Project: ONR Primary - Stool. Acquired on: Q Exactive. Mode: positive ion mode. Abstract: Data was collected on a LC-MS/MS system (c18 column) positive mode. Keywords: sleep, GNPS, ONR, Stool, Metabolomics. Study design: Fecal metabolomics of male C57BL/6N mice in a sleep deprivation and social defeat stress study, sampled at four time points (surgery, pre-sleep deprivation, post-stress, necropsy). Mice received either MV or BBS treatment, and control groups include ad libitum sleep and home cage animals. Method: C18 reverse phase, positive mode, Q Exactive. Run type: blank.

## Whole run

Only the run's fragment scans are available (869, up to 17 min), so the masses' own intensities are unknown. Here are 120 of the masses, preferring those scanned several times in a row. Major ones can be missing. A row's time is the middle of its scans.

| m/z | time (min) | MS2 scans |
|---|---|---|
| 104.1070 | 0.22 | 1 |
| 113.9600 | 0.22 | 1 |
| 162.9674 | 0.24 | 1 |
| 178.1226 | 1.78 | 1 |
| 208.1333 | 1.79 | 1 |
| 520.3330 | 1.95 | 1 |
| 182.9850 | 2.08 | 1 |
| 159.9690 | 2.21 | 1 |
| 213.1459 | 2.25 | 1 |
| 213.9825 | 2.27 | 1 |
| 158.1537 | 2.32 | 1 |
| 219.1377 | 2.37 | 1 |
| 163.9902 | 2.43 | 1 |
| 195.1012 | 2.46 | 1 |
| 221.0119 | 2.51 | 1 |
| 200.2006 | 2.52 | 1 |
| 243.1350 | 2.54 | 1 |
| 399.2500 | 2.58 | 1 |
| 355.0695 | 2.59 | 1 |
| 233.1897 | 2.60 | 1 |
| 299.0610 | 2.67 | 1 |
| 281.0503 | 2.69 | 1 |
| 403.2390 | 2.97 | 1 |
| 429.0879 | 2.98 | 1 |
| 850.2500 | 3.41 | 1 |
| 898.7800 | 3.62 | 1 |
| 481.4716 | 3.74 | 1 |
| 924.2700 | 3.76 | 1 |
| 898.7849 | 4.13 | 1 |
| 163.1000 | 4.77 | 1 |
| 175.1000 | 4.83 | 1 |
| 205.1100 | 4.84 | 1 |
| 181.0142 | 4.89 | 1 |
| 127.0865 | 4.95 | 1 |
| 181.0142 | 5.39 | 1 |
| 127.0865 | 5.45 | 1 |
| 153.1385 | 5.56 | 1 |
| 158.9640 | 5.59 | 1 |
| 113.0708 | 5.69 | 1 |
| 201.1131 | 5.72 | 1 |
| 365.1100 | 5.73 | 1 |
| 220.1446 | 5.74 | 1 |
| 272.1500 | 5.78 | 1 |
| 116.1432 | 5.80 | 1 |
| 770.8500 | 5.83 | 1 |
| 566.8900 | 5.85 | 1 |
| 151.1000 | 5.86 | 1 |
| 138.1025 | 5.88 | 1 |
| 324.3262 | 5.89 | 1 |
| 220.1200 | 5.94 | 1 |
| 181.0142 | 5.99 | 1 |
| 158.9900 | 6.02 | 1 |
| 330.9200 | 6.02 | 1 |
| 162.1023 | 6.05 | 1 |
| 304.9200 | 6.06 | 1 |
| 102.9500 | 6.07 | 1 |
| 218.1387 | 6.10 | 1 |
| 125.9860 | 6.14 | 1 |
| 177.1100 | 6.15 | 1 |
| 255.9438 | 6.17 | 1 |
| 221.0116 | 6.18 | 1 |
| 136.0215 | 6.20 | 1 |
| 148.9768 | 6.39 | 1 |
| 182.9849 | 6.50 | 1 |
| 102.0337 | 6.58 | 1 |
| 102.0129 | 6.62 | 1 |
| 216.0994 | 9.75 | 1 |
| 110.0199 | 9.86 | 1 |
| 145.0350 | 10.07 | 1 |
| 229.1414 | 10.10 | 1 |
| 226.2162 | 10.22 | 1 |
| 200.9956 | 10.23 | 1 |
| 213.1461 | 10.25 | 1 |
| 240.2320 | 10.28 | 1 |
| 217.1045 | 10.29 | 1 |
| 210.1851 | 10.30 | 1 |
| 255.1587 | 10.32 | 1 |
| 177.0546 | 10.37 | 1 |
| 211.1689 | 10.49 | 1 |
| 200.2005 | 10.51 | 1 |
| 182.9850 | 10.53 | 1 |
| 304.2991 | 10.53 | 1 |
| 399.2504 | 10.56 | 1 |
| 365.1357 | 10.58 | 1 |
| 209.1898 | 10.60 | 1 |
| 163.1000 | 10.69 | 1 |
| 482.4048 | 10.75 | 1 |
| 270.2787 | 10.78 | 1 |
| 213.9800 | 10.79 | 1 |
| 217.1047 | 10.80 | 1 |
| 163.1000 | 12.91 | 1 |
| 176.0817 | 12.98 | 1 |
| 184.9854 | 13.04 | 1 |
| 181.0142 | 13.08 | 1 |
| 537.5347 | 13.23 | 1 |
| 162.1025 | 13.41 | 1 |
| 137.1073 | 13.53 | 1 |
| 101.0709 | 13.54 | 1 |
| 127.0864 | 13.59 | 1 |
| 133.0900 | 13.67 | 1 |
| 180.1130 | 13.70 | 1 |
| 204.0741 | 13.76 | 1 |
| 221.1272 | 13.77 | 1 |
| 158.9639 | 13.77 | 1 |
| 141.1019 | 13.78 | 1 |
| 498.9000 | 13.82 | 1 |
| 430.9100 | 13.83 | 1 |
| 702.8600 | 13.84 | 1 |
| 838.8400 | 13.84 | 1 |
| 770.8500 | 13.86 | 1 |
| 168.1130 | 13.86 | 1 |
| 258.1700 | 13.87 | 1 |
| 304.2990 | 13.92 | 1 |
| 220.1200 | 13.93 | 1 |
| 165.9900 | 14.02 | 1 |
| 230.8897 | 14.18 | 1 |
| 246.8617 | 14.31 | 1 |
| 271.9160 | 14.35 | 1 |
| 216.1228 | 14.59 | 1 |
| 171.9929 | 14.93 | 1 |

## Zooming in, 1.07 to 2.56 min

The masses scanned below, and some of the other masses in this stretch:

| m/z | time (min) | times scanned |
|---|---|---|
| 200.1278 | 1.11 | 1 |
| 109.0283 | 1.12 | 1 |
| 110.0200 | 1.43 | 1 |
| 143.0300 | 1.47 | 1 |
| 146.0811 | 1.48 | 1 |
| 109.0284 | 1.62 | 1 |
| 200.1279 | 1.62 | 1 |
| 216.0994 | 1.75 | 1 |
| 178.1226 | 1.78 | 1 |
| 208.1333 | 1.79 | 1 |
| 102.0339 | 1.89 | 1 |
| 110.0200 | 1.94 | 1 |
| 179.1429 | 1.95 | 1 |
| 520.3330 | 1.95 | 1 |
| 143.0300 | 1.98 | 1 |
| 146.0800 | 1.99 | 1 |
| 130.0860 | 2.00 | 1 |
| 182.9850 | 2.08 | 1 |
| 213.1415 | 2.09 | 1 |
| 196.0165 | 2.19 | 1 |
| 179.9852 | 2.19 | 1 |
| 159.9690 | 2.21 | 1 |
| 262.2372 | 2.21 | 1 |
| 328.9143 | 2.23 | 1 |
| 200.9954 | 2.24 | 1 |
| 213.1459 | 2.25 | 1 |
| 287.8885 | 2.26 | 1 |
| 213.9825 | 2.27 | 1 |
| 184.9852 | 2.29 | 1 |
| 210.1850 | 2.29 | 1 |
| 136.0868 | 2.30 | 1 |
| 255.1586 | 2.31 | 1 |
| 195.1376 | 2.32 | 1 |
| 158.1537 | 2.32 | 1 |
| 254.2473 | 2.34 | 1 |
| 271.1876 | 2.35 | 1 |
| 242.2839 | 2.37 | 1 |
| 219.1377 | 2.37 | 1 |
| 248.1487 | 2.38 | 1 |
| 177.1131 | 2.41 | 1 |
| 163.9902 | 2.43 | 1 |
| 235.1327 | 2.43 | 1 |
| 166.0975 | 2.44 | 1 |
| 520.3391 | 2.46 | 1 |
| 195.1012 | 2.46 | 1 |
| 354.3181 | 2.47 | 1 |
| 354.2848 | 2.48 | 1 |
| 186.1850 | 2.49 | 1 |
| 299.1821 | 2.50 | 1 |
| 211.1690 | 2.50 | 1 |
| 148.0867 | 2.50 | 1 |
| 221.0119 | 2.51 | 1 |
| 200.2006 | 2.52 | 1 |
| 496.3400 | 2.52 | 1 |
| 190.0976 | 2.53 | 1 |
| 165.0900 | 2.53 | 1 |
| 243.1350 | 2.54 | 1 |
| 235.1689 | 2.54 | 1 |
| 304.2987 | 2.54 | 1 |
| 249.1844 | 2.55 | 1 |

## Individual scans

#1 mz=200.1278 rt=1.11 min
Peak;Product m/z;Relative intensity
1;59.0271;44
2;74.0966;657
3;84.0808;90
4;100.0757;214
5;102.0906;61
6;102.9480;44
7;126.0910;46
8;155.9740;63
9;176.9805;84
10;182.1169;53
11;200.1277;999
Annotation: Ion formula C10H18NO3+; adduct and structure open. (p = 0.99).
Peak formulas, by exact mass: 74.0966: C4H12N+; 84.0808: C5H10N+; 100.0757: C5H10NO+; 102.0906: C5H12NO+; 126.0910: C7H12NO+; 182.1169: C10H16NO2+; 200.1277: C10H18NO3+ (precursor)

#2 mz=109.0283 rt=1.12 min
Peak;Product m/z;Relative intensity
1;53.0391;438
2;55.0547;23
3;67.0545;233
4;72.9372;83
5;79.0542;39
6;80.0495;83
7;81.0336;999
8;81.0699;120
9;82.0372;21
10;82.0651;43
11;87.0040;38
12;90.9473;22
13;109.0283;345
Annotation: Ion formula C6H5O2+; adduct and structure open. (p = 1.00).
Peak formulas, by exact mass: 53.0391: C4H5+; 81.0336: C5H5O+; 109.0283: C6H5O2+ (precursor)
Ranked candidates: 5-Hydroxymethyl-2-furancarboxaldehyde, O=Cc1ccc(CO)o1 as [M+H-H2O]+: 0.09; pyrylium-3-carbaldehyde, O=Cc1ccc[o+]c1 as [M]+: 0.04; 1,4-benzoquinone, O=C1C=CC(=O)C=C1 as [M+H]+: 0.04; 4-oxohexa-2,5-dienoic acid, C=CC(=O)C=CC(=O)O as [M+H-H2O]+: 0.04; none of these: 0.79

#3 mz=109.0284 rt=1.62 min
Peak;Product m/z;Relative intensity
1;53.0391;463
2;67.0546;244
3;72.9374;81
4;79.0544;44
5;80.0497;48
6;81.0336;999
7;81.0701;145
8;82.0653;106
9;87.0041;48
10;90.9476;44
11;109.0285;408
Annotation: Ion formula C6H5O2+; adduct and structure open. (p = 1.00).
Peak formulas, by exact mass: 53.0391: C4H5+; 81.0336: C5H5O+; 109.0285: C6H5O2+ (precursor)
Ranked candidates: 5-Hydroxymethyl-2-furancarboxaldehyde, O=Cc1ccc(CO)o1 as [M+H-H2O]+: 0.09; pyrylium-3-carbaldehyde, O=Cc1ccc[o+]c1 as [M]+: 0.04; 1,4-benzoquinone, O=C1C=CC(=O)C=C1 as [M+H]+: 0.04; 4-oxohexa-2,5-dienoic acid, C=CC(=O)C=CC(=O)O as [M+H-H2O]+: 0.04; none of these: 0.79

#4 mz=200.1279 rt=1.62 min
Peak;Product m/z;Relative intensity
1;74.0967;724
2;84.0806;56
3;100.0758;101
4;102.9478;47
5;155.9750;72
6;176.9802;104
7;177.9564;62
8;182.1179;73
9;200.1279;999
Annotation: Ion formula C10H18NO3+; adduct and structure open. (p = 0.99).
Peak formulas, by exact mass: 74.0967: C4H12N+; 84.0806: C5H10N+; 100.0758: C5H10NO+; 182.1179: C10H16NO2+; 200.1279: C10H18NO3+ (precursor)

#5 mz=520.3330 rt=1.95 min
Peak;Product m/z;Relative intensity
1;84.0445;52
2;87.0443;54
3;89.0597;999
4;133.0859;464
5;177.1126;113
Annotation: [M+NH4]+ of C22H46O12; best candidate, uncertain: undecaethylene glycol, OCCOCCOCCOCCOCCOCCOCCOCCOCCOCCOCCO. (p = 0.58). Class: Organooxygen compounds.
Peak formulas, by exact mass: 87.0443: C4H7O2+; 89.0597: C4H9O2+; 133.0859: C6H13O3+; 177.1126: C8H17O4+
Ranked candidates for C22H46O12 [M+NH4]+: undecaethylene glycol, OCCOCCOCCOCCOCCOCCOCCOCCOCCOCCOCCO: 0.58; none of these: 0.42

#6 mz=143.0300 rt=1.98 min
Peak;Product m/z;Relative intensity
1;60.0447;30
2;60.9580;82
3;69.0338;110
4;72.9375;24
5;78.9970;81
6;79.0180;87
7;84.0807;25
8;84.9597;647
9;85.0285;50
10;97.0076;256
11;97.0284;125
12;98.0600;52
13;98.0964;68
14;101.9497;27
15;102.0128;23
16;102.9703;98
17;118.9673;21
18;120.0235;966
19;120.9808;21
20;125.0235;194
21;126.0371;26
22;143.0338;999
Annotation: No formula scored well. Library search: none.

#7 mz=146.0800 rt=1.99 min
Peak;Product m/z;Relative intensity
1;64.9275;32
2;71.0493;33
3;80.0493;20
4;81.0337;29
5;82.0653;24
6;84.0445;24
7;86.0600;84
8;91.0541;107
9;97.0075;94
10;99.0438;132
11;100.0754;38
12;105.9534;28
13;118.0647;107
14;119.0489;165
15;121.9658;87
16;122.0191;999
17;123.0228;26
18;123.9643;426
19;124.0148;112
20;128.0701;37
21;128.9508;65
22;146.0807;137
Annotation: Tentative composition C6H12NO3+. Some main peaks are unassigned, so the spectrum may be mixed.

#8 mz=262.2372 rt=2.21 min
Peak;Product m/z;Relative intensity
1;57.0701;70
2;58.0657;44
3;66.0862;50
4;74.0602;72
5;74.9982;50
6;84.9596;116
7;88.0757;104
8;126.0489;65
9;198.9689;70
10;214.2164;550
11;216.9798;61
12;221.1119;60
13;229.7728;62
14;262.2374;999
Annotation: Ion C14H32NO3+, likely [M+H]+ of C14H31NO3; structure open. (p = 0.78).
Peak formulas, by exact mass: 57.0701: C4H9+; 58.0657: C3H8N+; 74.0602: C3H8NO+; 88.0757: C4H10NO+; 214.2164: C13H28NO+; 262.2374: C14H32NO3+ (precursor)

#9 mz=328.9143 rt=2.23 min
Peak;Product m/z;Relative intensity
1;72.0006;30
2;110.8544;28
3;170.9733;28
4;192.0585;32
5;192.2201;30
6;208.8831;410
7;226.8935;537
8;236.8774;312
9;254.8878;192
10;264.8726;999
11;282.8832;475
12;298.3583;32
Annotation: Likely inorganic or metal-containing ion. (p = 0.80)

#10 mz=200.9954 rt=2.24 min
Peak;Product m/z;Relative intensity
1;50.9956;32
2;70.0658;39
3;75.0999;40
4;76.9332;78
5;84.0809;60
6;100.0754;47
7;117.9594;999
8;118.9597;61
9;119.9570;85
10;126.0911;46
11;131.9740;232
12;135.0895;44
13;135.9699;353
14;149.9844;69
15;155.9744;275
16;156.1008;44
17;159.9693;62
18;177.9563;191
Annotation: Likely inorganic or metal-containing ion. (p = 0.80)

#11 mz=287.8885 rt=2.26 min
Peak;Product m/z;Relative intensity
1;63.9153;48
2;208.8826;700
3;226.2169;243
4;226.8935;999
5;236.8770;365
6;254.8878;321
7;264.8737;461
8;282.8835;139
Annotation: Likely inorganic or metal-containing ion. (p = 0.80)

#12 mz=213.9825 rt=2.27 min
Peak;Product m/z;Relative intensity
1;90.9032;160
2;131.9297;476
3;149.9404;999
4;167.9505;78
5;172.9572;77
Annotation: Likely inorganic or metal-containing ion. (p = 0.80)

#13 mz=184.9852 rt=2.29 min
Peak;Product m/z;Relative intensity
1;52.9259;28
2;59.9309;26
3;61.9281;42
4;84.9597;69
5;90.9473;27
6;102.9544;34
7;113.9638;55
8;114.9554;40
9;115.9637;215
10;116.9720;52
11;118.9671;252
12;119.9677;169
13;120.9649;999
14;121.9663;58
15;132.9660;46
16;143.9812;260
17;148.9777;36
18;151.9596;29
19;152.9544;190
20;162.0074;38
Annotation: Likely inorganic or metal-containing ion. (p = 0.80)

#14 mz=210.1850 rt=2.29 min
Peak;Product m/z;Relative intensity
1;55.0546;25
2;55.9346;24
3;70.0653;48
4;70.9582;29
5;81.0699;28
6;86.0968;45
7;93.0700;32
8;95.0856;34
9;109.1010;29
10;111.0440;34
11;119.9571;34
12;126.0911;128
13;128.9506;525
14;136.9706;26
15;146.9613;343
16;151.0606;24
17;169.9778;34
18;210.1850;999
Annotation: Likely inorganic or metal-containing ion. (p = 0.80)

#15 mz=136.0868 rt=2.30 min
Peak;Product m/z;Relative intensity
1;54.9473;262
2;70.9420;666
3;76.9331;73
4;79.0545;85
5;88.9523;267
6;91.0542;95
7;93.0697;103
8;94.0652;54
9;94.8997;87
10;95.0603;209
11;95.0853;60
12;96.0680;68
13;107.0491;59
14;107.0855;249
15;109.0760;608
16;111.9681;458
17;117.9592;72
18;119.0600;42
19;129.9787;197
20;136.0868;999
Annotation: Ion formula C7H10N3+; adduct and structure open. A better scan would help confirm this.

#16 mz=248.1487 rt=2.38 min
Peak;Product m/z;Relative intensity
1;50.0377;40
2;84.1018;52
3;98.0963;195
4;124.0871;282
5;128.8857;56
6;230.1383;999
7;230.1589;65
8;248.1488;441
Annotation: Mass differences fit H2O to 230.1383. Candidate ion formulas, none certain: C11H22NO5+, score 0.87. Top candidate: [M+H]+ of C11H21NO5. Assuming C11H22NO5+: assigned ions: 230.1383 C11H20NO4+, 98.0963 C6H12N+. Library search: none.

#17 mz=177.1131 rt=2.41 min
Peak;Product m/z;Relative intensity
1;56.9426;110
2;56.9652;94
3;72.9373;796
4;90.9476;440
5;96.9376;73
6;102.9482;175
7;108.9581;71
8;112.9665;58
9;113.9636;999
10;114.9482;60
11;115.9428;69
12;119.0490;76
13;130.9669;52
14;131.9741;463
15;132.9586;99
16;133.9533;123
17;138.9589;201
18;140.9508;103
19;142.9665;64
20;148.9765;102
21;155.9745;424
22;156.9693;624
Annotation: Tentative composition C9H13N4+. Another ion of the same compound would help confirm this. Some main peaks are unassigned, so the spectrum may be mixed.

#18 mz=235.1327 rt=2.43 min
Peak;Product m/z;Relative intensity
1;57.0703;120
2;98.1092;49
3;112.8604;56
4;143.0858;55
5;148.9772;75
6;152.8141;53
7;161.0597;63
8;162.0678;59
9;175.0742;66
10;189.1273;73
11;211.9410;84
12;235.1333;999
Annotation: [M+H]+ of C14H18O3; best candidate, uncertain: Stiripentol, CC(C)(C)C(O)C=Cc1ccc2c(c1)OCO2. (p = 0.69).
Peak formulas, by exact mass: 57.0703: C4H9+; 143.0858: C11H11+; 161.0597: C10H9O2+; 162.0678: C10H10O2+•; 189.1273: C13H17O+; 235.1333: C14H19O3+ (precursor)
Ranked candidates for C14H18O3 [M+H]+: Stiripentol, CC(C)(C)C(O)C=Cc1ccc2c(c1)OCO2: 0.69; none of these: 0.31

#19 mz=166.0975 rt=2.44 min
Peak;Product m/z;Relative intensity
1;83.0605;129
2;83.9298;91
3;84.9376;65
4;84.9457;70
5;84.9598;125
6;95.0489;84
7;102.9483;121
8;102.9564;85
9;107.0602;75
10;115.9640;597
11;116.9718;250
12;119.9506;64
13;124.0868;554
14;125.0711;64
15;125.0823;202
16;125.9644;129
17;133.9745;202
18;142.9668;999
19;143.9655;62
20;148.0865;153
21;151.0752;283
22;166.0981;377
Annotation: Tentative composition C8H12N3O+. A better scan would help confirm this. Some main peaks are unassigned, so the spectrum may be mixed.

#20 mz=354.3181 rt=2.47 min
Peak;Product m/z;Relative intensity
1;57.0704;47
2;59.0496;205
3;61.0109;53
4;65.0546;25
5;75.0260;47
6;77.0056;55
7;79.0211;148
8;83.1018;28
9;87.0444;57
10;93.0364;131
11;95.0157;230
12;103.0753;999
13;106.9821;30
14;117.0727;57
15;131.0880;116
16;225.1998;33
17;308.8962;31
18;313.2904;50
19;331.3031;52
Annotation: Small ions: 103.0753 C5H11O2+, 87.0444 C4H7O2+, 59.0496 C3H7O+. No formula scored well. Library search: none.

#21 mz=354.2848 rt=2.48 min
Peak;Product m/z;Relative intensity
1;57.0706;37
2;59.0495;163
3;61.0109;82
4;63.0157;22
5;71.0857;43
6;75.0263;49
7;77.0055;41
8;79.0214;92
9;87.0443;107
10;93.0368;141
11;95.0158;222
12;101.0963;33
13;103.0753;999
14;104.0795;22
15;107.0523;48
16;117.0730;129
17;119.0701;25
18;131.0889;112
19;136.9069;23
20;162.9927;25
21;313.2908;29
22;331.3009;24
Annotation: Small ions: 103.0753 C5H11O2+, 87.0443 C4H7O2+, 59.0495 C3H7O+. No formula scored well. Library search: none.

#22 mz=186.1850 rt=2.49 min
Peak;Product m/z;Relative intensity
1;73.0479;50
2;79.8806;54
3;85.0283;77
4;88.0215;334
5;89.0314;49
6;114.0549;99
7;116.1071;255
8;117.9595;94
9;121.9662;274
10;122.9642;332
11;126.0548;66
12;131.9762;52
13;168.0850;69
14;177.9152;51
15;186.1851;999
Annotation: Tentative composition C11H24NO+.

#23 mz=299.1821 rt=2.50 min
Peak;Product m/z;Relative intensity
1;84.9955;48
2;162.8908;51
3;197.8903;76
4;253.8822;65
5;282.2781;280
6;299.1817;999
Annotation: Ion formula C14H28NaO5+; adduct and structure open. Another ion of the same compound would help confirm this.

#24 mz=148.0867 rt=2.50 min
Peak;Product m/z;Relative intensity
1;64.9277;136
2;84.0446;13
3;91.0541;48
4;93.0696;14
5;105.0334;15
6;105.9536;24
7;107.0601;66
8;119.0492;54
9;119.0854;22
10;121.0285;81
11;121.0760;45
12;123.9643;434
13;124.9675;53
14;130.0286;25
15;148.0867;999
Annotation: Ion C8H10N3+, likely [M+H]+ of C8H9N3; structure open.

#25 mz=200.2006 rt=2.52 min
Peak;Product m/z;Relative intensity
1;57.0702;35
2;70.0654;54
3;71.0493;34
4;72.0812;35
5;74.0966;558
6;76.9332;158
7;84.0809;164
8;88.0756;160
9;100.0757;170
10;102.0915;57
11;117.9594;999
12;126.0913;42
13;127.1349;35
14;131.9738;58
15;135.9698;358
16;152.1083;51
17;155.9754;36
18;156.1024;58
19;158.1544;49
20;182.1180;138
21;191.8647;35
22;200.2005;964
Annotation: Ion C12H26NO+, likely [M+H]+ of C12H25NO; structure open.

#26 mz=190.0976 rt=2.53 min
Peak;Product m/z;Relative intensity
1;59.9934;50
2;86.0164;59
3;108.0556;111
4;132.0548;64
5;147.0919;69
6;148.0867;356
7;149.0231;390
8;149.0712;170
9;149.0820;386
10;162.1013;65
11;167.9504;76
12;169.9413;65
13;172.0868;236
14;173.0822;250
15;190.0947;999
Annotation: Mass differences fit H2O to 172.0868, C2H2O to 148.0867, HNCO to 147.0919. Small ions: 172.0868 C10H10N3+, 149.0820 C7H9N4+, 148.0867 C8H10N3+, 147.0919 C9H11N2+, 132.0548 C7H6N3+, 108.0556 C5H6N3+. No formula scored well. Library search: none.

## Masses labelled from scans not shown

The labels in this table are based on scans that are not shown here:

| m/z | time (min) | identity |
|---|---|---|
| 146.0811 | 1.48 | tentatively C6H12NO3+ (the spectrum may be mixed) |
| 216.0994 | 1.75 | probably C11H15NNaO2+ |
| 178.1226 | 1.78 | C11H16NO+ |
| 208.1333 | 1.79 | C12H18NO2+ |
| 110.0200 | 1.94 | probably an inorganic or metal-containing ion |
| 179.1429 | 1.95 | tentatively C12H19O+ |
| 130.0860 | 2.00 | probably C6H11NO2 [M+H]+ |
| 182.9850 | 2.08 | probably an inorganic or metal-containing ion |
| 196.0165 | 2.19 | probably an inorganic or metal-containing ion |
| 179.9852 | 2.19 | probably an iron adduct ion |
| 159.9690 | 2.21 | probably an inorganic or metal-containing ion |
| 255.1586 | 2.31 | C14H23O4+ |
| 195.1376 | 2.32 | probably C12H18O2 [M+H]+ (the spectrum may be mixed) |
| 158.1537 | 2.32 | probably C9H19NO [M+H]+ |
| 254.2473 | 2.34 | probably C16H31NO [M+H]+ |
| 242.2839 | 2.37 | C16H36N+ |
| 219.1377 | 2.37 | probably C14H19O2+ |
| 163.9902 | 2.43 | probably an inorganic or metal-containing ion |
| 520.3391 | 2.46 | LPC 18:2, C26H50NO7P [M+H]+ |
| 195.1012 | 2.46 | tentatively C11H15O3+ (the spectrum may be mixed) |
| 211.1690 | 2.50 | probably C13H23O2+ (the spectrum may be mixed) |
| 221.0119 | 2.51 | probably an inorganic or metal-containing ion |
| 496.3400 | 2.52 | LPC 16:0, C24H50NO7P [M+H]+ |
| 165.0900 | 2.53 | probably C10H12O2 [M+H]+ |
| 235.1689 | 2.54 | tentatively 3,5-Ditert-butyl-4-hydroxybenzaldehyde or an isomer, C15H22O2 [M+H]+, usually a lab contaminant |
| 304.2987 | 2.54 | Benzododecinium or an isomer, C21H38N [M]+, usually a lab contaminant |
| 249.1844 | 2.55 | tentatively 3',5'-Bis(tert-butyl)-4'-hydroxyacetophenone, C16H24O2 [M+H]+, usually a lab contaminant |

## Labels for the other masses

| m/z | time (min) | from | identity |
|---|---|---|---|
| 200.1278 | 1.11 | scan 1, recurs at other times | C10H18NO3+ (perhaps background, or a peak's tail) |
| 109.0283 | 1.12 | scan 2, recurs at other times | C6H5O2+ (perhaps background, or a peak's tail) |
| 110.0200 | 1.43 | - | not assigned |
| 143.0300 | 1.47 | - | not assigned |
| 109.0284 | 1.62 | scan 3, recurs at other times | C6H5O2+ (perhaps background, or a peak's tail) |
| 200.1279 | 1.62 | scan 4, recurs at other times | C10H18NO3+ (perhaps background, or a peak's tail) |
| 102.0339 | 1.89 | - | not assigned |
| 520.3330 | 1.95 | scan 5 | tentatively undecaethylene glycol, C22H46O12 [M+NH4]+, usually a lab contaminant |
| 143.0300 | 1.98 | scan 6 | not assigned |
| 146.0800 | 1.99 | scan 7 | tentatively C6H12NO3+ (the spectrum may be mixed) |
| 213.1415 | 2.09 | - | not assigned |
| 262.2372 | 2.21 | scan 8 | probably C14H31NO3 [M+H]+ |
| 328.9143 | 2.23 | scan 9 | probably an inorganic or metal-containing ion |
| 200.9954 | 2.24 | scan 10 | probably an inorganic or metal-containing ion |
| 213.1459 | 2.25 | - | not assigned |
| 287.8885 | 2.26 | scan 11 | probably an inorganic or metal-containing ion |
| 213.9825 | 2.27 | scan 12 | probably an inorganic or metal-containing ion |
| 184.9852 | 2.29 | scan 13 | probably an inorganic or metal-containing ion |
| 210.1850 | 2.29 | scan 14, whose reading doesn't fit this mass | not assigned |
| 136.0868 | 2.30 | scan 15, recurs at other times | probably C7H10N3+ (perhaps background, or a peak's tail) |
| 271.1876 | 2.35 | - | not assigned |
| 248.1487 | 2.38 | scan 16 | not assigned |
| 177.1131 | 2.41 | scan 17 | tentatively C9H13N4+ (the spectrum may be mixed) |
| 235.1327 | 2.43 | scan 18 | tentatively Stiripentol, C14H18O3 [M+H]+ |
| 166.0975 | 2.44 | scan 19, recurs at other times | tentatively C8H12N3O+ (the spectrum may be mixed) (perhaps background, or a peak's tail) |
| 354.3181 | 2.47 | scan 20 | not assigned |
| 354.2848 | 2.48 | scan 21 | not assigned |
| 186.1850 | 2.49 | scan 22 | tentatively C11H24NO+ |
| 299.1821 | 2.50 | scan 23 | probably C14H28NaO5+ |
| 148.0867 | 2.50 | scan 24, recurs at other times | probably C8H9N3 [M+H]+ (perhaps background, or a peak's tail) |
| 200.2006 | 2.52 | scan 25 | probably C12H25NO [M+H]+ |
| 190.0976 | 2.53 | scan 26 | not assigned |
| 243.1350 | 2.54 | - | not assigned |